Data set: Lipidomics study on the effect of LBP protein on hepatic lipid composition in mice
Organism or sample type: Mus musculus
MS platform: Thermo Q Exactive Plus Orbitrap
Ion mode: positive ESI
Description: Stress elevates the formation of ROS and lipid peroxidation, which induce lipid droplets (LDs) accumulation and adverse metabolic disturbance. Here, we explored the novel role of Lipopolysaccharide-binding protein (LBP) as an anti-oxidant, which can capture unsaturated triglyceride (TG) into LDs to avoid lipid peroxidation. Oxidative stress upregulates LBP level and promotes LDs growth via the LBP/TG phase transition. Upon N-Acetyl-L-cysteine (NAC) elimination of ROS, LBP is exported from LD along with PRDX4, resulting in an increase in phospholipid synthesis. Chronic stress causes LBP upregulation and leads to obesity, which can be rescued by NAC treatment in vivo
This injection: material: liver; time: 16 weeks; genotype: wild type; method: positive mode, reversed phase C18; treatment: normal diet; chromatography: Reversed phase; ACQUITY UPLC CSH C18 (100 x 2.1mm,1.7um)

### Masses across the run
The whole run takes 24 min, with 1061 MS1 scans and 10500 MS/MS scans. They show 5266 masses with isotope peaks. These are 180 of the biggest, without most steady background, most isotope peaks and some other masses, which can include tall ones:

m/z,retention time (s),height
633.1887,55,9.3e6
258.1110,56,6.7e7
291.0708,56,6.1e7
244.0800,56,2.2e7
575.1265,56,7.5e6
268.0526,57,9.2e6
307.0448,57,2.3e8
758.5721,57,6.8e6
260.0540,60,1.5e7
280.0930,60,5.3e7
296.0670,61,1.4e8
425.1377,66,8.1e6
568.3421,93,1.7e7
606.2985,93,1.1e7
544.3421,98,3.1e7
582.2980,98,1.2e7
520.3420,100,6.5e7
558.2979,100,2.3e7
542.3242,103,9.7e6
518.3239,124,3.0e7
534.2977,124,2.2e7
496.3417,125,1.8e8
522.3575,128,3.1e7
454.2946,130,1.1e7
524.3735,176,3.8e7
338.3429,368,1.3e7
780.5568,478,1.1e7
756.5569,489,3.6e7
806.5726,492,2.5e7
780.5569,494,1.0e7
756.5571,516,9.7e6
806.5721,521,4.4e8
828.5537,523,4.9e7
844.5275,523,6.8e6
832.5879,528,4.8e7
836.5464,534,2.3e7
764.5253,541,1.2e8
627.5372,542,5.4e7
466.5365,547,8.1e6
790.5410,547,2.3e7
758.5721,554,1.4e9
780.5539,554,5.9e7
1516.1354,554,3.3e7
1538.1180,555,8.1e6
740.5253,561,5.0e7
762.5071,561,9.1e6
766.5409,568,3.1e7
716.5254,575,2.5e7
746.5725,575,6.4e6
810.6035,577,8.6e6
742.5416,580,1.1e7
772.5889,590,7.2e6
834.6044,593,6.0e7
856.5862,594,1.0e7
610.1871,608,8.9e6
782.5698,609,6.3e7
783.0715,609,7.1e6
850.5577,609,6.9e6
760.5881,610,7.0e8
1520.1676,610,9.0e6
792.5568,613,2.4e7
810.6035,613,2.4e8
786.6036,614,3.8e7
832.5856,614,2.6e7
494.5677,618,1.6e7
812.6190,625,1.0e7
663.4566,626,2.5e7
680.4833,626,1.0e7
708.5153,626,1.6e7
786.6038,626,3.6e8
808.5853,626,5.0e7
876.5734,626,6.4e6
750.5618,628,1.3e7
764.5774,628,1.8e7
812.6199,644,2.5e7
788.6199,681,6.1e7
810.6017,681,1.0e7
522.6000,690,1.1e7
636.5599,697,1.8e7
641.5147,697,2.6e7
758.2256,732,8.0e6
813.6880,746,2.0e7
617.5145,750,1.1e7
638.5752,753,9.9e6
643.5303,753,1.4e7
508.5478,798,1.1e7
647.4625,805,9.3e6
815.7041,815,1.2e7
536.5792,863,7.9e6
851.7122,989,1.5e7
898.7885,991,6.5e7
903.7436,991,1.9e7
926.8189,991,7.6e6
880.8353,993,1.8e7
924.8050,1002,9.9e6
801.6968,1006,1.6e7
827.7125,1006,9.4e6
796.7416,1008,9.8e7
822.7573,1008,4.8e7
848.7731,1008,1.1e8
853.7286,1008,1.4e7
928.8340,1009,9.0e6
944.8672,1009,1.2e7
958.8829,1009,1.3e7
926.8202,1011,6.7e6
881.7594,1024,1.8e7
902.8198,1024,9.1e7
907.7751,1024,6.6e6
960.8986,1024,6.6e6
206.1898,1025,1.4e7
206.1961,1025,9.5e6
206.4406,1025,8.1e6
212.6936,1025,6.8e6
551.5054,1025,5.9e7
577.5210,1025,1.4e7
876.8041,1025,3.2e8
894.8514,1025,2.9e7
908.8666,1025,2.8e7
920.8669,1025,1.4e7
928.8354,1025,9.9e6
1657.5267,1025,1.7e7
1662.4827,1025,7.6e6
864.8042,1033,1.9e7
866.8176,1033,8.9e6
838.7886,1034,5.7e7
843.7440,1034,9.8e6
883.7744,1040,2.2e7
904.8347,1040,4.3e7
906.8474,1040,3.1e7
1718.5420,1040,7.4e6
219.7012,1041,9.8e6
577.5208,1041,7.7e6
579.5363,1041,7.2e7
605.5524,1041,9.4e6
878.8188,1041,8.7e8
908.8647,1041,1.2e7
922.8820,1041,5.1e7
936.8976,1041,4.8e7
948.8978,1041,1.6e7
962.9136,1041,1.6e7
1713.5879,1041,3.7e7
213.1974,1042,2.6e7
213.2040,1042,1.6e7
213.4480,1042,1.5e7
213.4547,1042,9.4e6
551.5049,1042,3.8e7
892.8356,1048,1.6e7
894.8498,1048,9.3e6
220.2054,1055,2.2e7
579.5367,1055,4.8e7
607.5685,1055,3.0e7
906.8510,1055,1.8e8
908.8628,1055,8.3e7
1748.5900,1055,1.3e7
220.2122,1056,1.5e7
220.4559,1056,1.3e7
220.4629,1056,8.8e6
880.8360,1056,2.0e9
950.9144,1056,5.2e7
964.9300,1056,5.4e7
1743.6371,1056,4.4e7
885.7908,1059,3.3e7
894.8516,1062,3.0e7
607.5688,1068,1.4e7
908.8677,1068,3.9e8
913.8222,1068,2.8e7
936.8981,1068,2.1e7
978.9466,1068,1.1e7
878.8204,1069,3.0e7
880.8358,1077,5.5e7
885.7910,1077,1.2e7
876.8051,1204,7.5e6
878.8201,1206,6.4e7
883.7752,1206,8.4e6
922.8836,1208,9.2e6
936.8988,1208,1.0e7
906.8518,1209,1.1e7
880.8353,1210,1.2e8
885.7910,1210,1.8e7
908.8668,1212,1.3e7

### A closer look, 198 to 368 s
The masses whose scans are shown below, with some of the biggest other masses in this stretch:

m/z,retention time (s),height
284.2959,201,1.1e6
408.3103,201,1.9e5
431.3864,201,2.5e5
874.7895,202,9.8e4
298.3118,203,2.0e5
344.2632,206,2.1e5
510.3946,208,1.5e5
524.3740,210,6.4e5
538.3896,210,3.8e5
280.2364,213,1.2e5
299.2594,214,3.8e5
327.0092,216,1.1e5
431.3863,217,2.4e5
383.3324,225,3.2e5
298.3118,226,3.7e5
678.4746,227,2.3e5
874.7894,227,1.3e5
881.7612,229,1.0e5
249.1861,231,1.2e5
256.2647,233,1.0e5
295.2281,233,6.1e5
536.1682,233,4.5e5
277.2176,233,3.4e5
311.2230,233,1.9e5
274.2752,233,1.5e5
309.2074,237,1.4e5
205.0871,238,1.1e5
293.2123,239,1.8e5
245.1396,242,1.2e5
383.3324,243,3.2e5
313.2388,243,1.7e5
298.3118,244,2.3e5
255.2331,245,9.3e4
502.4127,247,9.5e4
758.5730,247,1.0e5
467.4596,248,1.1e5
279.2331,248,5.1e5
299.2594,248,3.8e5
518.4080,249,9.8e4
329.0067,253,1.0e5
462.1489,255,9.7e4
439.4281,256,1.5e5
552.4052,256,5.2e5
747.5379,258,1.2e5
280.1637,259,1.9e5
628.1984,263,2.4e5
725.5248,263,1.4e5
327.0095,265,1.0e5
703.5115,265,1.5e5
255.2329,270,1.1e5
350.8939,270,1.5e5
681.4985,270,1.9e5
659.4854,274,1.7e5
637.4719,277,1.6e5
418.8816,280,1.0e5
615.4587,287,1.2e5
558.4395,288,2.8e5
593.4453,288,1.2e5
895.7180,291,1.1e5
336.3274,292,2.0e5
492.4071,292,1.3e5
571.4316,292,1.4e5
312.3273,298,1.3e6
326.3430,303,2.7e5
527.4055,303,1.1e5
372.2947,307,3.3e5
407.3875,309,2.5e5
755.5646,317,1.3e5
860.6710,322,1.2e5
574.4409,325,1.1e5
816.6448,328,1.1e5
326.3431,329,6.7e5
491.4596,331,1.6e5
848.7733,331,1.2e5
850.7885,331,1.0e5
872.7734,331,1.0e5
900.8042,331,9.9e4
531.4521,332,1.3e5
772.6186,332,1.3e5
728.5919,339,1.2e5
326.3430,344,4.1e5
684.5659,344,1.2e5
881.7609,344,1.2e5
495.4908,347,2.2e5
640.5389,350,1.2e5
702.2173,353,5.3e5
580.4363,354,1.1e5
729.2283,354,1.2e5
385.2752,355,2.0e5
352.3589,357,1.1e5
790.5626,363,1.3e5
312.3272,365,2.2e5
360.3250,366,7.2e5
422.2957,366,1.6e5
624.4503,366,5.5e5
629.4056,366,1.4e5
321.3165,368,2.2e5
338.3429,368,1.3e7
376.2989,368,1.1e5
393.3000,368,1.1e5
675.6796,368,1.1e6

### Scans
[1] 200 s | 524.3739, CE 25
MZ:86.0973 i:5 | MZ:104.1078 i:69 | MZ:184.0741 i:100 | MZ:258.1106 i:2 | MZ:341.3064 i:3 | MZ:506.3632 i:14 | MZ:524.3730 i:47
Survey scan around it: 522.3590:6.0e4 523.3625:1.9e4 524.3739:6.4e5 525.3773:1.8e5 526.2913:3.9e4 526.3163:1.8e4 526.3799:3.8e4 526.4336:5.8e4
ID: [M+H]+ of LPC 18:0, C26H54NO7P (rule-based lipid annotation). Branching and the place of the chain on the backbone are not determined.
Peak formulas, by exact mass:
524.3730 precursor
506.3632 C26H53NO6P+ loss of H2O
184.0741 C5H15NO4P+
104.1078 C5H14NO+
86.0973 C5H12N+

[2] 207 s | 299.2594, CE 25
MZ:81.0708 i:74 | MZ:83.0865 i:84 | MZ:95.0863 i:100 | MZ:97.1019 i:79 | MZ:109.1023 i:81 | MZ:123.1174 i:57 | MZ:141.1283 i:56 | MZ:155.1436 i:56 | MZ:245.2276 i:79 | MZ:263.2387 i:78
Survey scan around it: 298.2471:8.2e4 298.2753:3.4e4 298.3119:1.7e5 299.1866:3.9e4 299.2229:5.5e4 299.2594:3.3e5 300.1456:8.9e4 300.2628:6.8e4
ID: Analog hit: FA 18:2 | [M+H]+ | delta +18.0106 | +H2O. That gives C18H35O3+. The formula is firmer than the structure.
Peak formulas, by exact mass:
263.2387 C18H31O+ loss of 2 H2O
245.2276 C18H29+ loss of 3 H2O
155.1436 C10H19O+
141.1283 C9H17O+
123.1174 C9H15+
109.1023 C8H13+
97.1019 C7H13+
95.0863 C7H11+
83.0865 C6H11+
81.0708 C6H9+

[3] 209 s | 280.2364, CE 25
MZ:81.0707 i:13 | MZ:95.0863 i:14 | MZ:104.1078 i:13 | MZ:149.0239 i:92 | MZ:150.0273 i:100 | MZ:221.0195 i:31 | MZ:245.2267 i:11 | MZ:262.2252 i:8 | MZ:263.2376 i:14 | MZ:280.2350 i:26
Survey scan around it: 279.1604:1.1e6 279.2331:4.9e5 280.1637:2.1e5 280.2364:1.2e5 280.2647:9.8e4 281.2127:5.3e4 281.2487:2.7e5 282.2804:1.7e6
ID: The ion is C18H31O2+. What was isolated is the M+1 isotope of that ion. The spectrum may be mixed.

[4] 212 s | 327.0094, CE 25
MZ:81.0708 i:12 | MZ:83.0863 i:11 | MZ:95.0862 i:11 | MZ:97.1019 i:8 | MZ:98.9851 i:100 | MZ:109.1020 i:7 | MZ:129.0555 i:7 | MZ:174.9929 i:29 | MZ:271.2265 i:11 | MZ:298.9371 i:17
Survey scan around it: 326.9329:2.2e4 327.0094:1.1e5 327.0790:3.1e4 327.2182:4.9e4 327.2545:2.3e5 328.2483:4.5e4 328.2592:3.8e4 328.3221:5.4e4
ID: C9H19Cl3O4P+; most likely C9H18Cl3O4P as [M+H]+. No structure assigned. (p = 0.71) Likely class: Organic phosphoric acids and derivatives. The spectrum may be mixed.
Peak formulas, by exact mass:
109.1020 C8H13+
97.1019 C7H13+
95.0862 C7H11+
83.0863 C6H11+
81.0708 C6H9+
Structure candidates for C9H18Cl3O4P [M+H]+, most likely first:
Tris(1-chloro-2-propyl)phosphate, CC(CCl)OP(=O)(OC(C)CCl)OC(C)CCl: 0.24
Tris(2-chloropropyl) phosphate, CC(Cl)COP(=O)(OCC(C)Cl)OCC(C)Cl: 0.09
none of these: 0.67

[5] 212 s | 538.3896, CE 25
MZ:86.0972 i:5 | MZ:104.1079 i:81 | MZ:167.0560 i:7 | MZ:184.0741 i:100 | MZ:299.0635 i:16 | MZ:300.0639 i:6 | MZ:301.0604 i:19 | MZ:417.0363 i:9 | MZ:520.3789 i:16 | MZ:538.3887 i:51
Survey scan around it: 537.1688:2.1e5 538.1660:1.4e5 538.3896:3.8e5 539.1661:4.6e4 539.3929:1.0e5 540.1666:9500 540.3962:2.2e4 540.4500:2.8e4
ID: LPC 19:0, C27H56NO7P, [M+H]+; lysophosphatidylcholine by its class-specific fragments.
Peak formulas, by exact mass:
538.3887 precursor
520.3789 C27H55NO6P+ loss of H2O
184.0741 C5H15NO4P+
104.1079 C5H14NO+
86.0972 C5H12N+

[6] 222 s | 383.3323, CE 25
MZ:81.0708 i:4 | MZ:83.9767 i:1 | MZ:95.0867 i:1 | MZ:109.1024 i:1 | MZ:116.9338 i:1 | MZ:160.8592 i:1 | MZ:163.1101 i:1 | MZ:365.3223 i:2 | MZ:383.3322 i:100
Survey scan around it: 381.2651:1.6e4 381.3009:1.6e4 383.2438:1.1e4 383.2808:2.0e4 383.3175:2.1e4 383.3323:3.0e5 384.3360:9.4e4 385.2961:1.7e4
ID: The ion is C27H43O+. (p = 0.98).
Peak formulas, by exact mass:
383.3322 precursor
365.3223 C27H41+ loss of H2O
109.1024 C8H13+
95.0867 C7H11+
81.0708 C6H9+
Structure candidates, most likely first:
3,5-cholestadien-7-one, CC(C)CCCC(C)C1CCC2C3C(=O)C=C4C=CCCC4(C)C3CCC12C as [M+H]+: 0.30
CC(C)CCCC(C)C1CCC2C3C(C=O)=C4C=CCCC4(C)C3CCC12C as [M+H]+: 0.14
CC(C)CCCC(C)C1CCC2C3=CC=C4CC(O)CCC4(C)C3=CCC21C as [M+H]+: 0.08
7-Oxocholesterol, CC(C)CCCC(C)C1CCC2C3C(=O)C=C4CC(O)CCC4(C)C3CCC12C as [M+H-H2O]+: 0.07
none of these: 0.41

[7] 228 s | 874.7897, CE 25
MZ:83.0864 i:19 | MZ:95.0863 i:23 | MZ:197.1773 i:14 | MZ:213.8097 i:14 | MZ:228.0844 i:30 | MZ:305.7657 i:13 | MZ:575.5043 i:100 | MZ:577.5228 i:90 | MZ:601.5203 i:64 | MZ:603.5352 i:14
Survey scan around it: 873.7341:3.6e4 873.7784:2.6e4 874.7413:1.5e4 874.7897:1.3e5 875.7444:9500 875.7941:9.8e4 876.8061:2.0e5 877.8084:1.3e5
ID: Lipid: TG 52:3 (C55H100O6, [M+NH4]+). Only the total of carbons and double bonds is known.
Peak formulas, by exact mass:
577.5228 C37H69O4+
95.0863 C7H11+
83.0864 C6H11+

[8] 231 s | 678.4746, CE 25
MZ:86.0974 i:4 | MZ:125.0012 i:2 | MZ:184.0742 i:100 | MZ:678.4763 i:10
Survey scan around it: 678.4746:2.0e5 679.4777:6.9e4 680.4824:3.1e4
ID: The ion is C35H69NO9P+. (p = 0.98).
Peak formulas, by exact mass:
678.4763 precursor
184.0742 C5H15NO4P+

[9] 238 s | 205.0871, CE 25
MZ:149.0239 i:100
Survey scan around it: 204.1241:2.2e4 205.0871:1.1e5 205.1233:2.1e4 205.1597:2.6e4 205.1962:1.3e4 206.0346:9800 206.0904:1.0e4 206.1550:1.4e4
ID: Likely Monobutyl phthalate, CCCCOC(=O)c1ccccc1C(=O)O or a close isomer (C12H14O4, [M+H-H2O]+). (p = 0.85). Likely class: Benzene and substituted derivatives.
Peak formulas, by exact mass:
149.0239 C8H5O3+ loss of C4H8
Structure candidates for C12H14O4 [M+H-H2O]+, most likely first:
Monobutyl phthalate, CCCCOC(=O)c1ccccc1C(=O)O: 0.40
none of these: 0.60

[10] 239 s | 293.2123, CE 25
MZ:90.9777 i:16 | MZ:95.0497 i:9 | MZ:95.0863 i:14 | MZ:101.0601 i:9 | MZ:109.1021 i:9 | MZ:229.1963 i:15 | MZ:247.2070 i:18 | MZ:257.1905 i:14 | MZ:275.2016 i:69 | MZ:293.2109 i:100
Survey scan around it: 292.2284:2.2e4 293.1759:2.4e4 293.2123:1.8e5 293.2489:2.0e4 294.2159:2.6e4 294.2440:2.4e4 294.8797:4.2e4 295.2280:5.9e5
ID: Neutral losses: H2O to 275.2016, CH2O2 to 247.2070, CH2O2 + H2O to 229.1963. Low-mass fragments fit 109.1021 C8H13+, 95.0863 C7H11+, 95.0497 C6H7O+. No confident formula. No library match.

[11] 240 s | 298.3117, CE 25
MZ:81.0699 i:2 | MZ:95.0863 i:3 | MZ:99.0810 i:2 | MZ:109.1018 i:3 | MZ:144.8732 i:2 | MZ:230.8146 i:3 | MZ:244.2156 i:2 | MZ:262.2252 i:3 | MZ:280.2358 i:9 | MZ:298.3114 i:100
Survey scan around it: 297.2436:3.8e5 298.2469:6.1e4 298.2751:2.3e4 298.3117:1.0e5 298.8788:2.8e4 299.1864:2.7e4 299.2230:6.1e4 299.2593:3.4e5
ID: Best ion formula, uncertain: C19H40NO+. This scan alone may not settle the call. The spectrum may be mixed.

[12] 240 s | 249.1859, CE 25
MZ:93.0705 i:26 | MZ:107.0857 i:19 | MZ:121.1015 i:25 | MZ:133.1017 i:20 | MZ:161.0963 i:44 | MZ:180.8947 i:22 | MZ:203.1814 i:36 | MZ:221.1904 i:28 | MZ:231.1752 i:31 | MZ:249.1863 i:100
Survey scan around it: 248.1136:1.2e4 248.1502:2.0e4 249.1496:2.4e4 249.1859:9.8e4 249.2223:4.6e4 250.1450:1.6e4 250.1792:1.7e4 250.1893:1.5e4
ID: The ion is C16H25O2+.

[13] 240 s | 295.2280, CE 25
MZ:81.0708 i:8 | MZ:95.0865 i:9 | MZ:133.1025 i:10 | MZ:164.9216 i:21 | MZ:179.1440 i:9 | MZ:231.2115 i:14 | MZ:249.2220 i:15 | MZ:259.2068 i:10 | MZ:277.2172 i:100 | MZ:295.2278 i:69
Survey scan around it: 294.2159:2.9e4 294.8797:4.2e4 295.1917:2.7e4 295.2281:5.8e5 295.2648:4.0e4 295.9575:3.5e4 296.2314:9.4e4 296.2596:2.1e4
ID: The ion is C18H31O3+.

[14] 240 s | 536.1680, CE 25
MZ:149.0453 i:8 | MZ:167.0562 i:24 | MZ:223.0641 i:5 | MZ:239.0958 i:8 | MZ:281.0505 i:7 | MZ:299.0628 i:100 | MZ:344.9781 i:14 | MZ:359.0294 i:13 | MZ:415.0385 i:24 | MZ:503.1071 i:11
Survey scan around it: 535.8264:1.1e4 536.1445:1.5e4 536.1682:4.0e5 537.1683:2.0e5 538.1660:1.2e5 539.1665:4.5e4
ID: Likely siloxane background ion. (p = 0.95)

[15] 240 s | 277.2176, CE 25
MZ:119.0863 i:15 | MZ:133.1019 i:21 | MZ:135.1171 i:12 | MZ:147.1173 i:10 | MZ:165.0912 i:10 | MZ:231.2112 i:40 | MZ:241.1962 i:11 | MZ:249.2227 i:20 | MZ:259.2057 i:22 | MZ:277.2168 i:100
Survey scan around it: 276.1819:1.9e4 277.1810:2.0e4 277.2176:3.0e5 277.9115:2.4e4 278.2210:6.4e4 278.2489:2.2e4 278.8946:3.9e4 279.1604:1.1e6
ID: Neutral losses: CO to 249.2227, 2 H2O to 241.1962. Low-mass fragments fit 133.1019 C10H13+, 119.0863 C9H11+. No confident formula. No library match.

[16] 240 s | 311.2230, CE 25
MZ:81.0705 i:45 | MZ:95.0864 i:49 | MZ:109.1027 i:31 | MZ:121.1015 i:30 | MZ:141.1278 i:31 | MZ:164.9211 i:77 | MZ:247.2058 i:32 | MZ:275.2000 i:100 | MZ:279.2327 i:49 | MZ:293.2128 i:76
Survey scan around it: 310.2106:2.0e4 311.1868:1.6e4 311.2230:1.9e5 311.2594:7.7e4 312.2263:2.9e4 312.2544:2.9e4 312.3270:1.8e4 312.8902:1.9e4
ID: The ion is C18H31O4+. (p = 1.00).
Peak formulas, by exact mass:
293.2128 C18H29O3+ loss of H2O
141.1278 C9H17O+
121.1015 C9H13+
109.1027 C8H13+
95.0864 C7H11+
81.0705 C6H9+

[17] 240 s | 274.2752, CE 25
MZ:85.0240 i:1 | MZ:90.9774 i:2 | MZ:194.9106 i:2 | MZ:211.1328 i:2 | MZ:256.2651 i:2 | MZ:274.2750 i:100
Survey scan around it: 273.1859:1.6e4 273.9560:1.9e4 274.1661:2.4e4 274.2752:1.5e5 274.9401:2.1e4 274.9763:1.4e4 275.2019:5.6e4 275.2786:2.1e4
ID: The ion is C16H36NO2+.

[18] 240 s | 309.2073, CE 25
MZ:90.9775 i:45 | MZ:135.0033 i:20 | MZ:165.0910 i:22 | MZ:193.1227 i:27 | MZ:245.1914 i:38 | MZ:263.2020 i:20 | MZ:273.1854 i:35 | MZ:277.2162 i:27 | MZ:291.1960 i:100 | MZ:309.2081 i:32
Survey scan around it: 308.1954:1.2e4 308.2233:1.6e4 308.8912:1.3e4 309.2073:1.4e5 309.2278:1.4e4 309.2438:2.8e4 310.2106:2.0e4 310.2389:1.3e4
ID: Best ion formula, uncertain: C18H29O4+. This spectrum alone may not be enough to confirm it.

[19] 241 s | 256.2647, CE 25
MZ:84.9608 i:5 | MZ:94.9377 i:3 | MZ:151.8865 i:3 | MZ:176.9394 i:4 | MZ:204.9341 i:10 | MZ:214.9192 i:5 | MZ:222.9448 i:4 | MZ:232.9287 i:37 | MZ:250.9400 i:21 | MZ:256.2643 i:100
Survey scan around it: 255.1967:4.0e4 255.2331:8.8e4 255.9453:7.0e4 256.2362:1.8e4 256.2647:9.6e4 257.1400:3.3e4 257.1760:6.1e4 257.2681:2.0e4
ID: Likely inorganic or metal-containing ion. (p = 0.80) The spectrum may be mixed.

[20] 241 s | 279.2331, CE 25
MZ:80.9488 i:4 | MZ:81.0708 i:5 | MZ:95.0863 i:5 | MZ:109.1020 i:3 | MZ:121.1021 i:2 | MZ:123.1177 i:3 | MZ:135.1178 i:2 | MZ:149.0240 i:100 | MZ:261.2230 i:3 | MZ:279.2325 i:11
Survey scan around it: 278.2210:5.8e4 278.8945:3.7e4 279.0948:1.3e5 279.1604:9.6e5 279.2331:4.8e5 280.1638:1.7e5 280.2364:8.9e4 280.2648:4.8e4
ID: The ion is C18H31O2+. Some main peaks are unassigned, so the spectrum may be mixed. The spectrum may be mixed.

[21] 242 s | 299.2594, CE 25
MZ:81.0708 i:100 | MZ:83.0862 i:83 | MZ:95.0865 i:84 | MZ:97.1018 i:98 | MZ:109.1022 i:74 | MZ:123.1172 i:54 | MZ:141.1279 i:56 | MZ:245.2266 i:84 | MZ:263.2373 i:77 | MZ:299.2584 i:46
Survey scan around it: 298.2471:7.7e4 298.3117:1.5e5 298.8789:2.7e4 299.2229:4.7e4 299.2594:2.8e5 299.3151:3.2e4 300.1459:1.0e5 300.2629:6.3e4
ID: C18H35O3+; most likely C18H34O3 as [M+H]+. No structure assigned. (p = 0.80).
Peak formulas, by exact mass:
299.2584 precursor
141.1279 C9H17O+
123.1172 C9H15+
109.1022 C8H13+
97.1018 C7H13+
95.0865 C7H11+
83.0862 C6H11+
81.0708 C6H9+
Structure candidates for C18H34O3 [M+H]+, most likely first:
FA 18:1+1O, CCCCCCCCC1OC1CCCCCCCC(=O)O: 0.11
10-Oxooctadecanoic acid, CCCCCCCCC(=O)CCCCCCCCC(=O)O: 0.05
12-Oxooctadecanoic acid, CCCCCCC(=O)CCCCCCCCCCC(=O)O: 0.04
none of these: 0.80

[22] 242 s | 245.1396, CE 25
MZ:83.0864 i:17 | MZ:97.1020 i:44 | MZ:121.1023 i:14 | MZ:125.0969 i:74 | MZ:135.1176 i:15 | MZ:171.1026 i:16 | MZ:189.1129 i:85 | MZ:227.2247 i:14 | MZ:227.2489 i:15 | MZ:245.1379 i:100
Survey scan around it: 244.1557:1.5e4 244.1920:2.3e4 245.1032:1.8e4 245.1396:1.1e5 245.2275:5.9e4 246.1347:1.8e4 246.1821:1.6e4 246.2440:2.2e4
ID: Low-mass fragments fit 135.1176 C10H15+, 125.0969 C8H13O+, 121.1023 C9H13+, 97.1020 C7H13+, 83.0864 C6H11+. No confident formula. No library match. The spectrum may be mixed.

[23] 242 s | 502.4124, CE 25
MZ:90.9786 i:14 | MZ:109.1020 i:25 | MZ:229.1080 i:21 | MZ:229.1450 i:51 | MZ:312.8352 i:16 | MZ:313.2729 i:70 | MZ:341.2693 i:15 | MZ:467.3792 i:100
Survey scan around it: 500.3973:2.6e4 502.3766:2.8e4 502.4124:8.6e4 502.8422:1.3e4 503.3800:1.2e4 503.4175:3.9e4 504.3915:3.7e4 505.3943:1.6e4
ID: The ion is C28H56NO6+.

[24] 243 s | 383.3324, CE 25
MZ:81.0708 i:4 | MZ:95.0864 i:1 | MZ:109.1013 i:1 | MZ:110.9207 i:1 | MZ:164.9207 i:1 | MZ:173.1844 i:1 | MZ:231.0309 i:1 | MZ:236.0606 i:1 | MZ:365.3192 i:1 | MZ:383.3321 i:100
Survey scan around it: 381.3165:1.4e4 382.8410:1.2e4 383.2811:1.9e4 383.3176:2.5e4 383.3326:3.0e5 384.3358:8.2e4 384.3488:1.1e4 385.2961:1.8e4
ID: Best ion formula, uncertain: C27H43O+.

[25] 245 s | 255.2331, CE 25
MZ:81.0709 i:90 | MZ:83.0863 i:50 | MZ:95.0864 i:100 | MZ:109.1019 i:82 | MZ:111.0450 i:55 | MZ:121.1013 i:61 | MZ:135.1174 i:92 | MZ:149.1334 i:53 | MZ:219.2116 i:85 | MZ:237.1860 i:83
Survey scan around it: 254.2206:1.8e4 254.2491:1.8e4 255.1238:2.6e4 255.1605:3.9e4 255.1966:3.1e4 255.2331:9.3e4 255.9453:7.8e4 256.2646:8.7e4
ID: The ion is C16H31O2+. (p = 1.00).
Peak formulas, by exact mass:
219.2116 C16H27+ loss of 2 H2O
135.1174 C10H15+
121.1013 C9H13+
109.1019 C8H13+
95.0864 C7H11+
83.0863 C6H11+
81.0709 C6H9+

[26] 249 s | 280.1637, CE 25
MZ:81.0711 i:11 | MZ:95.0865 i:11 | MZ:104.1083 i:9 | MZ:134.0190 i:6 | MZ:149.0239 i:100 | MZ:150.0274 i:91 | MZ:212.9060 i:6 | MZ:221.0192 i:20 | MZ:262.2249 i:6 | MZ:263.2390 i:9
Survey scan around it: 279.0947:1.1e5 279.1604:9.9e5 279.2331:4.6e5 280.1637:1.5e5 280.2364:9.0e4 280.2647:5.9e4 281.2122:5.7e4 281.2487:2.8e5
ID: [M+H]+ of C16H22O4; a weak lead is Butyl isobutyl phthalate, CCCCOC(=O)c1ccccc1C(=O)OCC(C)C or something close to it. (p = 0.50) Likely class: Benzene and substituted derivatives. What was isolated is the M+1 isotope of that ion. The spectrum may be mixed.

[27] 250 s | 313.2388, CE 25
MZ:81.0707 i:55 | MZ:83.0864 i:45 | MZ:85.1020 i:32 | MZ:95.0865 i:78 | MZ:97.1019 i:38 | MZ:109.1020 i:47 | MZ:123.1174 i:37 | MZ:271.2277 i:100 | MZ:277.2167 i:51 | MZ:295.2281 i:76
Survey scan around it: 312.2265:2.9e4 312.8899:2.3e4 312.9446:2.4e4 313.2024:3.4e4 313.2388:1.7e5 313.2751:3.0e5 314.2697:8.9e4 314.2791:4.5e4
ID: The ion is C18H33O4+. (p = 0.99) The spectrum may be mixed.
Peak formulas, by exact mass:
295.2281 C18H31O3+ loss of H2O
123.1174 C9H15+
109.1020 C8H13+
97.1019 C7H13+
95.0865 C7H11+
85.1020 C6H13+
83.0864 C6H11+
81.0707 C6H9+

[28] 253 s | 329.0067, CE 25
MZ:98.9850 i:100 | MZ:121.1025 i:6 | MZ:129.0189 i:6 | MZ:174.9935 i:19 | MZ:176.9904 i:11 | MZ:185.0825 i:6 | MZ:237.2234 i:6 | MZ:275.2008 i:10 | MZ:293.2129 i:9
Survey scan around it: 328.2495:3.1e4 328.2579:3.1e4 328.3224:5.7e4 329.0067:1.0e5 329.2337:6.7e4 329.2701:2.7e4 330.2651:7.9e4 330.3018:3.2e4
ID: The ion is C9H19Cl3O4P+. (p = 0.91) Likely class: Organic phosphoric acids and derivatives. What was isolated is the M+2 isotope of that ion. The spectrum may be mixed.

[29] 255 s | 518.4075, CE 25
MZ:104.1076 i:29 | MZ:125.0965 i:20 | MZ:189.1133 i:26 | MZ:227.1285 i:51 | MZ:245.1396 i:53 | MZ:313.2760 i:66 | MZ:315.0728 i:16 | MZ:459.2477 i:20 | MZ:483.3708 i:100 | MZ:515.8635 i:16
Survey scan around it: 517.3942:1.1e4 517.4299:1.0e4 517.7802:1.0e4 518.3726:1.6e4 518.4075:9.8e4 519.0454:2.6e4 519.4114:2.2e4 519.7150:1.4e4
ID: The ion is C28H56NO7+. (p = 0.99). Likely class: Glycerolipids.
Peak formulas, by exact mass:
483.3708 C28H51O6+ loss of H2O + NH3
313.2760 C19H37O3+
245.1396 C12H21O5+
189.1133 C9H17O4+
125.0965 C8H13O+

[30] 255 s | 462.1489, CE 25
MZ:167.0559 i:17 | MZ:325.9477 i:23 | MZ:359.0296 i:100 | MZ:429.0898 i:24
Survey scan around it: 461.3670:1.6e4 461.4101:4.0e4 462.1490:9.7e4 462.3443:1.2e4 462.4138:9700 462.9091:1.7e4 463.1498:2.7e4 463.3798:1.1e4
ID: Likely siloxane background ion. (p = 0.95)

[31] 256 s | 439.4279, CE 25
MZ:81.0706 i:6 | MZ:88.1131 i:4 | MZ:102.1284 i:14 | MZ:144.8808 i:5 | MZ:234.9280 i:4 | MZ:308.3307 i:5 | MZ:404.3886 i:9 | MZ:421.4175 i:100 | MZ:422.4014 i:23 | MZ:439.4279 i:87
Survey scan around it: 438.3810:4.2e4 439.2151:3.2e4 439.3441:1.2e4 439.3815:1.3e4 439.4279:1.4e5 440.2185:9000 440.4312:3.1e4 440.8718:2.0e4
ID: The ion is C27H55N2O2+. (p = 0.96).
Peak formulas, by exact mass:
439.4279 precursor
422.4014 C27H52NO2+ loss of NH3
421.4175 C27H53N2O+ loss of H2O
102.1284 C6H16N+
88.1131 C5H14N+
81.0706 C6H9+

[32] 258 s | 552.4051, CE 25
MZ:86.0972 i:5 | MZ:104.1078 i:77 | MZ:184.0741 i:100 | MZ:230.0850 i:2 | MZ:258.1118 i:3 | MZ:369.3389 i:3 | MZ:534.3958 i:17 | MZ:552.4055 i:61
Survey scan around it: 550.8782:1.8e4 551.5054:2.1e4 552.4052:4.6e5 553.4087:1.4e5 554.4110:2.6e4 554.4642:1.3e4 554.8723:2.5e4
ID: Lipid: LPC 20:0 (C28H58NO7P, [M+H]+). Branching and the place of the chain on the backbone are not determined.
Peak formulas, by exact mass:
552.4055 precursor
534.3958 C28H57NO6P+ loss of H2O
184.0741 C5H15NO4P+
104.1078 C5H14NO+
86.0972 C5H12N+

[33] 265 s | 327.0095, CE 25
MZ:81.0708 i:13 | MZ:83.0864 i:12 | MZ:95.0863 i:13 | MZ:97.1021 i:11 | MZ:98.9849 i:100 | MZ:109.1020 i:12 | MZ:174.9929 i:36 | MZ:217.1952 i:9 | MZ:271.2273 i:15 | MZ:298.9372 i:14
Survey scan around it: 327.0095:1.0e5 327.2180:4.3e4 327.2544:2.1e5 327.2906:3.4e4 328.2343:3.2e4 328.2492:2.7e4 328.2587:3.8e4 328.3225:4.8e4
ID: C9H19Cl3O4P+; most likely C9H18Cl3O4P as [M+H]+. No structure assigned. (p = 0.80) Likely class: Organic phosphoric acids and derivatives. The spectrum may be mixed.
Peak formulas, by exact mass:
109.1020 C8H13+
97.1021 C7H13+
95.0863 C7H11+
83.0864 C6H11+
81.0708 C6H9+
Structure candidates for C9H18Cl3O4P [M+H]+, most likely first:
Tris(1-chloro-2-propyl)phosphate, CC(CCl)OP(=O)(OC(C)CCl)OC(C)CCl: 0.24
Tris(2-chloropropyl) phosphate, CC(Cl)COP(=O)(OCC(C)Cl)OCC(C)Cl: 0.08
1-chloropropan-2-yl bis(2-chloropropyl) phosphate, CC(Cl)COP(=O)(OCC(C)Cl)OC(C)CCl: 0.03
none of these: 0.65

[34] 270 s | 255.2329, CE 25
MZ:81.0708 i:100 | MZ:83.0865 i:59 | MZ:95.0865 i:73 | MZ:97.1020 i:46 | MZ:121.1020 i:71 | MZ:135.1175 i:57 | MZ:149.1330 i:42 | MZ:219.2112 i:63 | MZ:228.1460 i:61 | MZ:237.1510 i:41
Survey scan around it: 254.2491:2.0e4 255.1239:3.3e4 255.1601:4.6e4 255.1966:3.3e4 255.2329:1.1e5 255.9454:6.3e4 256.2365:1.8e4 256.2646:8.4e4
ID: The ion is C16H31O2+. (p = 1.00).
Peak formulas, by exact mass:
135.1175 C10H15+
121.1020 C9H13+
97.1020 C7H13+
95.0865 C7H11+
83.0865 C6H11+
81.0708 C6H9+

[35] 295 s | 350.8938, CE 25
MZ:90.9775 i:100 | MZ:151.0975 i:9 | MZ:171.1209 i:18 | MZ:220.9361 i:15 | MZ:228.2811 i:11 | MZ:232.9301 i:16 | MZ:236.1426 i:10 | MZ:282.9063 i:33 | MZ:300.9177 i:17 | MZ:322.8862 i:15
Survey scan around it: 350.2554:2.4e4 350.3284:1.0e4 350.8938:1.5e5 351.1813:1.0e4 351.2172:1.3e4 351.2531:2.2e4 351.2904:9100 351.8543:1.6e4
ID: Likely inorganic or metal-containing ion. (p = 0.80)

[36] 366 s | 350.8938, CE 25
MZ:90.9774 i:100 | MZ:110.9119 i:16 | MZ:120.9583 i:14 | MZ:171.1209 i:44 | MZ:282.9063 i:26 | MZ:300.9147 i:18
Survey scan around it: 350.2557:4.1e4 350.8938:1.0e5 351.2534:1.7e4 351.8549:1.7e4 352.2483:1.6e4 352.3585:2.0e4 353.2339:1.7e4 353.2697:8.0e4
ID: Likely inorganic or metal-containing ion. (p = 0.80)

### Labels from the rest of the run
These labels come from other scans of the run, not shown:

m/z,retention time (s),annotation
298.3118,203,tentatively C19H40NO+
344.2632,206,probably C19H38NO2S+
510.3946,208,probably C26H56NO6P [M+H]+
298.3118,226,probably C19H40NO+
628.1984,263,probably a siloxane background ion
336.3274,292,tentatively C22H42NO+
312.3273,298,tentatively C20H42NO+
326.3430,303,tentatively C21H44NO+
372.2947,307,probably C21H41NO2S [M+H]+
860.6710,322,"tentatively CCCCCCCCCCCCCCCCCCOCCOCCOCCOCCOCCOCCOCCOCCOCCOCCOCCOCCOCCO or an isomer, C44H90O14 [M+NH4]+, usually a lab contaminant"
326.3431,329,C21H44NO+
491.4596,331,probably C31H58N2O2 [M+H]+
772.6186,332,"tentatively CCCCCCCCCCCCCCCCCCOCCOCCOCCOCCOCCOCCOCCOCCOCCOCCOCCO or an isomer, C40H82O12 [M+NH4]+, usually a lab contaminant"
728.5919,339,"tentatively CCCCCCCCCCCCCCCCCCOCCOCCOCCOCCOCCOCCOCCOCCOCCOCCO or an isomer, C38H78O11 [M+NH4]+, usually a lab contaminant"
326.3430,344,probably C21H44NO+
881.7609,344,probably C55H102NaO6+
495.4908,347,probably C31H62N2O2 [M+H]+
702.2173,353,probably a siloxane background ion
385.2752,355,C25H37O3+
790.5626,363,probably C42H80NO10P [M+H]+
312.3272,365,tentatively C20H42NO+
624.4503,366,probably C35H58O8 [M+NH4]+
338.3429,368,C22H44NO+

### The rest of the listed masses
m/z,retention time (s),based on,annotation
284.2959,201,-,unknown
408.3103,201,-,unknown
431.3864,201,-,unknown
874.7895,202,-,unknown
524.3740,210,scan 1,"LPC 18:0, C26H54NO7P [M+H]+"
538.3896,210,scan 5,"LPC 19:0, C27H56NO7P [M+H]+"
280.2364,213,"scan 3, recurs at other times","perhaps an isotope peak of C18H31O2+ (perhaps background, or a peak's tail)"
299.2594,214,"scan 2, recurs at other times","C18H35O3+ (perhaps background, or a peak's tail)"
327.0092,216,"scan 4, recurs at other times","probably C9H18Cl3O4P [M+H]+ (the spectrum may be mixed) (perhaps background, or a peak's tail)"
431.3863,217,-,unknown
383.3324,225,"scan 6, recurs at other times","C27H43O+ (perhaps background, or a peak's tail)"
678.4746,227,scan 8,C35H69NO9P+
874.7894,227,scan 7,"TG 52:3, C55H100O6 [M+NH4]+"
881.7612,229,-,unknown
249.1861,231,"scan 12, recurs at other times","probably C16H25O2+ (perhaps background, or a peak's tail)"
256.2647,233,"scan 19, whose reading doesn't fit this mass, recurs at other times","unknown (perhaps background, or a peak's tail)"
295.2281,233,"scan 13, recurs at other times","probably C18H31O3+ (perhaps background, or a peak's tail)"
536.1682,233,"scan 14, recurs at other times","probably a siloxane background ion (perhaps background, or a peak's tail)"
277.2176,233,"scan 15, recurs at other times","unknown (perhaps background, or a peak's tail)"
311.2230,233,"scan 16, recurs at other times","C18H31O4+ (perhaps background, or a peak's tail)"
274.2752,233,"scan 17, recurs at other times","probably C16H36NO2+ (perhaps background, or a peak's tail)"
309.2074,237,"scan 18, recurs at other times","tentatively C18H29O4+ (perhaps background, or a peak's tail)"
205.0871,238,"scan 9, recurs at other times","likely Monobutyl phthalate or an isomer, C12H14O4 [M+H-H2O]+, usually a lab contaminant (perhaps background, or a peak's tail)"
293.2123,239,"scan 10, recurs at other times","unknown (perhaps background, or a peak's tail)"
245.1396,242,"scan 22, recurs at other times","unknown (perhaps background, or a peak's tail)"
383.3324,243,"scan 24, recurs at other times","tentatively C27H43O+ (perhaps background, or a peak's tail)"
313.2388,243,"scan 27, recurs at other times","C18H33O4+ (the spectrum may be mixed) (perhaps background, or a peak's tail)"
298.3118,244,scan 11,tentatively C19H40NO+ (the spectrum may be mixed)
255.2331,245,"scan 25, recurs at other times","C16H31O2+ (perhaps background, or a peak's tail)"
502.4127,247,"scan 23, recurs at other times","probably C28H56NO6+ (perhaps background, or a peak's tail)"
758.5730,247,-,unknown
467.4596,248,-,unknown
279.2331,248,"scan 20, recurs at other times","probably C18H31O2+ (the spectrum may be mixed) (perhaps background, or a peak's tail)"
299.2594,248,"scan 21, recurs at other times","probably C18H34O3 [M+H]+ (perhaps background, or a peak's tail)"
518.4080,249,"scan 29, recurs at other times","C28H56NO7+ (perhaps background, or a peak's tail)"
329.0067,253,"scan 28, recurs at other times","perhaps an isotope peak of C9H19Cl3O4P+ (perhaps background, or a peak's tail)"
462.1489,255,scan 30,probably a siloxane background ion
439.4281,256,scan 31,C27H55N2O2+
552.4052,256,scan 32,"LPC 20:0, C28H58NO7P [M+H]+"
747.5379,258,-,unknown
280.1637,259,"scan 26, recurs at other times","perhaps an isotope peak of C16H23O4+ (perhaps background, or a peak's tail)"
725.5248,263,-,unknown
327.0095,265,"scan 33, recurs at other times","probably C9H18Cl3O4P [M+H]+ (the spectrum may be mixed) (perhaps background, or a peak's tail)"
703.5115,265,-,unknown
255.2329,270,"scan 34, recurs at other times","C16H31O2+ (perhaps background, or a peak's tail)"
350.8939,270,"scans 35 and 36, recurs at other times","probably an inorganic or metal-containing ion (perhaps background, or a peak's tail)"
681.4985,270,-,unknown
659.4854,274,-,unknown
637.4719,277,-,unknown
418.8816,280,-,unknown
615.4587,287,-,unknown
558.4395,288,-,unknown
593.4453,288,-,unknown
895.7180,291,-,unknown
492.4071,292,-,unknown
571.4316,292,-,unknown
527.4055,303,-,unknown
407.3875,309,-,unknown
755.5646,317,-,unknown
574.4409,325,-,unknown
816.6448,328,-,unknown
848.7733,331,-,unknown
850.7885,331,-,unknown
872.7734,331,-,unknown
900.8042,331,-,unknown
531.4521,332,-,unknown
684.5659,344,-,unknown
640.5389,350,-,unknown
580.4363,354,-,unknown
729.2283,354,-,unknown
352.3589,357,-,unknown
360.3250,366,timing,probably [M+Na]+ of the molecule that gives 338.3429 (C22H43NO)
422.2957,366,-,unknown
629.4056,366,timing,probably [M+Na]+ of the molecule that gives 624.4503 (C35H58O8)
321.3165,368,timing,probably [M+H-NH3]+ of the molecule that gives 338.3429 (C22H43NO)
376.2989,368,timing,probably [M+K]+ of the molecule that gives 338.3429 (C22H43NO)
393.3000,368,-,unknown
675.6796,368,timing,probably [2M+H]+ of the molecule that gives 338.3429 (C22H43NO)

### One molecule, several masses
- At 366 s, 2 masses probably come from one molecule, C35H58O8: 624.4503 [M+NH4]+ and 629.4056 [M+Na]+.
- At 368 s, 5 masses probably come from one molecule, C22H43NO: 338.3429 [M+H]+, 360.3250 [M+Na]+, 376.2989 [M+K]+, 675.6796 [2M+H]+ and 321.3165 [M+H-NH3]+.